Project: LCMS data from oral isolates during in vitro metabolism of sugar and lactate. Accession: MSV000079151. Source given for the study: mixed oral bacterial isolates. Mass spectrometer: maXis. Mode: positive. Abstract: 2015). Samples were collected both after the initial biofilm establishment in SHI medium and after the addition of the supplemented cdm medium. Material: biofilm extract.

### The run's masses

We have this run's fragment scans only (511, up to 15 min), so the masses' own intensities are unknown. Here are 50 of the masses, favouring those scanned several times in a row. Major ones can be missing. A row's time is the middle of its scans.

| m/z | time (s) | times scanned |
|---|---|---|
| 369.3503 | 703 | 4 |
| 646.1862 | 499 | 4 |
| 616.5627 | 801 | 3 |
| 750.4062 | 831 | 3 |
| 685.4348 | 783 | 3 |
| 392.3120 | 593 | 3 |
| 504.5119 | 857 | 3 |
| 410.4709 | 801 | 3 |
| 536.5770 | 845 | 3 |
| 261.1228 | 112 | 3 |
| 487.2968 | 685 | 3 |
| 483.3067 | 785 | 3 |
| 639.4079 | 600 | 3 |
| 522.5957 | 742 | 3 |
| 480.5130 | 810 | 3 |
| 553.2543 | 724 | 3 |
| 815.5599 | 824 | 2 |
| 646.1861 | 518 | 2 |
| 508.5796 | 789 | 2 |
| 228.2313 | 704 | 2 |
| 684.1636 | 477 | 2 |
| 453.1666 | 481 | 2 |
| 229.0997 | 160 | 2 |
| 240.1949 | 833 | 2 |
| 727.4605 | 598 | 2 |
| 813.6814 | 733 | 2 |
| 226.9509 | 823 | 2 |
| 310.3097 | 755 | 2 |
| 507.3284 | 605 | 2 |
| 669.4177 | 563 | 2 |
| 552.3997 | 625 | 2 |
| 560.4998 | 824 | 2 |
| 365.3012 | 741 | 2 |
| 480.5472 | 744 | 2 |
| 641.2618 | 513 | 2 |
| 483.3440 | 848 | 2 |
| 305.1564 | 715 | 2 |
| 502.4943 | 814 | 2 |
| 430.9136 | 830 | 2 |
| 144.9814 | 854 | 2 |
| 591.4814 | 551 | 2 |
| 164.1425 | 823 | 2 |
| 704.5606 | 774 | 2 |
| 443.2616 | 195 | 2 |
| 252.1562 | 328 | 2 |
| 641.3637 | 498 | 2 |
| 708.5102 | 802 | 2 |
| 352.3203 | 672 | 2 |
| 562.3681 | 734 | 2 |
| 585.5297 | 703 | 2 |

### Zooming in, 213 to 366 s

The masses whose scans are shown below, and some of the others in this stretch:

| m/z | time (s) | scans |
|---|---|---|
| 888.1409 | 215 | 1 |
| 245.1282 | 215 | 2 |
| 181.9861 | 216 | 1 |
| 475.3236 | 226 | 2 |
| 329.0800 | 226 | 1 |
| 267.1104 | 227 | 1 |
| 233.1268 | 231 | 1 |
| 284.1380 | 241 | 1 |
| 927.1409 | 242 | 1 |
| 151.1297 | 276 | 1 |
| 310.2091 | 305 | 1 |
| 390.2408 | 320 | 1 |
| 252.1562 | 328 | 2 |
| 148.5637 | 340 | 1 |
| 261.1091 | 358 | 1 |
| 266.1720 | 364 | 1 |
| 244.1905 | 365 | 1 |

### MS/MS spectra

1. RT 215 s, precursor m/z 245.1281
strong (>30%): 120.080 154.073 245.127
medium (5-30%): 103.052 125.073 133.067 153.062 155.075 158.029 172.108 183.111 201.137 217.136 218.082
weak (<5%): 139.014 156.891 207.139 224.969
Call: Ion formula C14H17N2O2+; adduct and structure open. This scan alone may not settle the call.
Ranked candidates for C14H16N2O2 [M+H]+: cyclo(L-Phe-D-Pro), O=C1NC(Cc2ccccc2)C(=O)N2CCCC12 21%; something else 79%
Peaks: 103.052 C8H7+ loss of C6H10N2O2; 120.080 C8H10N+ loss of C6H7NO2; 201.137 C13H17N2+ loss of CO2; 217.136 C13H17N2O+ loss of CO; 245.127 precursor

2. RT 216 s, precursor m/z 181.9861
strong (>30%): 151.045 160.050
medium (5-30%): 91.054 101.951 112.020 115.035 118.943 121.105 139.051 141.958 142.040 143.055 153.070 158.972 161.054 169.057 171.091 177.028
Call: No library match. Formula: undetermined.

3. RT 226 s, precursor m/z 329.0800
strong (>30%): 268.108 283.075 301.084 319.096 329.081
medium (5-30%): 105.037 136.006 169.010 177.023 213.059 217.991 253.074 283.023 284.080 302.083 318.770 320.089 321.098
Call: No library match. Formula: undetermined. Mass differences fit CO to 301.084, CH2O2 to 283.075.

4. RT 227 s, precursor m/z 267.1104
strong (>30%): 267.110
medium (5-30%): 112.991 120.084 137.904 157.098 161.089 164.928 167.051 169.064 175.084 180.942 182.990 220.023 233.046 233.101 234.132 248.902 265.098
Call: Ion formula C14H16N2NaO2+; adduct and structure open. Another ion of the same compound would help confirm this.

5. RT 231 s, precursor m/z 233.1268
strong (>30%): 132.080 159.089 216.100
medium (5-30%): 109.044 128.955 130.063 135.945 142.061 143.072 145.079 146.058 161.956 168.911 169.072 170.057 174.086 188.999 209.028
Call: Ion formula C13H17N2O2+; adduct and structure open. This scan alone may not settle the call. Some main peaks are unassigned, so the spectrum may be mixed.

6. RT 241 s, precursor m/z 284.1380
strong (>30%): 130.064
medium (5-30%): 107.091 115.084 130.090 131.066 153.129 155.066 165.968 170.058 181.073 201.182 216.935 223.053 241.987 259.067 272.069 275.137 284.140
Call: Likely cyclo(L-Trp-L-Pro), O=C1NC(Cc2c[nH]c3ccccc23)C(=O)N2CCCC12 or a close isomer (C16H17N3O2, [M+H]+). Likely class: Carboxylic acids and derivatives. This scan alone may not settle the call.
Peaks: 130.064 C9H8N+ loss of C7H10N2O2; 170.058 C11H8NO+ loss of C5H10N2O; 284.140 precursor

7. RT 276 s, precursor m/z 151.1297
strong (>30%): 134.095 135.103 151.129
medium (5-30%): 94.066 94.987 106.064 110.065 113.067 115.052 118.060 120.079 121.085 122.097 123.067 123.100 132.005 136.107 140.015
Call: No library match. Formula: undetermined.

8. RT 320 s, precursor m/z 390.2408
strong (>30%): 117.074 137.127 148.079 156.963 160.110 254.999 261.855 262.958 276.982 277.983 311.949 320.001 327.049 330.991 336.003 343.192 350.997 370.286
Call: Best ion formula, uncertain: C21H32N3O4+. This scan alone may not settle the call. Some main peaks are unassigned, so the spectrum may be mixed.

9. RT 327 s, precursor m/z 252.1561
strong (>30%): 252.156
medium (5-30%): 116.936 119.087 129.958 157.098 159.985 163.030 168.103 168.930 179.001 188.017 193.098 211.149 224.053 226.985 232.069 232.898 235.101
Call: Best ion formula, uncertain: C12H23NNaO3+. Another ion of the same compound would help confirm this. Some main peaks are unassigned, so the spectrum may be mixed.

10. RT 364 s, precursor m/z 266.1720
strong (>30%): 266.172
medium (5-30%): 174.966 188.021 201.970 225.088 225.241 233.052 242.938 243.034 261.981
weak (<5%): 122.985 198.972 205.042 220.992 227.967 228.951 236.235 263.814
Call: Ion formula C13H25NNaO3+; adduct and structure open. Another ion of the same compound would help confirm this.

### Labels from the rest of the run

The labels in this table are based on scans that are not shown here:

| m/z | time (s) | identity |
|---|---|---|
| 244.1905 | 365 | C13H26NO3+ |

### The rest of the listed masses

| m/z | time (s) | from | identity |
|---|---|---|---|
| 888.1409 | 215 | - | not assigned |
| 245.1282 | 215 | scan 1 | probably C14H17N2O2+ |
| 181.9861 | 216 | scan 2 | not assigned |
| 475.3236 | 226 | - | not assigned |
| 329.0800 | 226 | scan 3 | not assigned |
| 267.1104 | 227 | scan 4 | probably C14H16N2NaO2+ |
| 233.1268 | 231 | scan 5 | probably C13H17N2O2+ (the spectrum may be mixed) |
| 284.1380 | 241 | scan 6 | likely cyclo(L-Trp-L-Pro) or an isomer, C16H17N3O2 [M+H]+ |
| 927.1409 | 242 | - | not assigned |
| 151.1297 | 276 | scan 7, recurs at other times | not assigned (perhaps background, or a peak's tail) |
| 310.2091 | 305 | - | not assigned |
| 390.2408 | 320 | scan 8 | tentatively C21H32N3O4+ (the spectrum may be mixed) |
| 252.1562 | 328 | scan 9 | tentatively C12H23NNaO3+ (the spectrum may be mixed) |
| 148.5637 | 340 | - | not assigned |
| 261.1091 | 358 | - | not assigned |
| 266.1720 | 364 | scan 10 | probably C13H25NNaO3+ |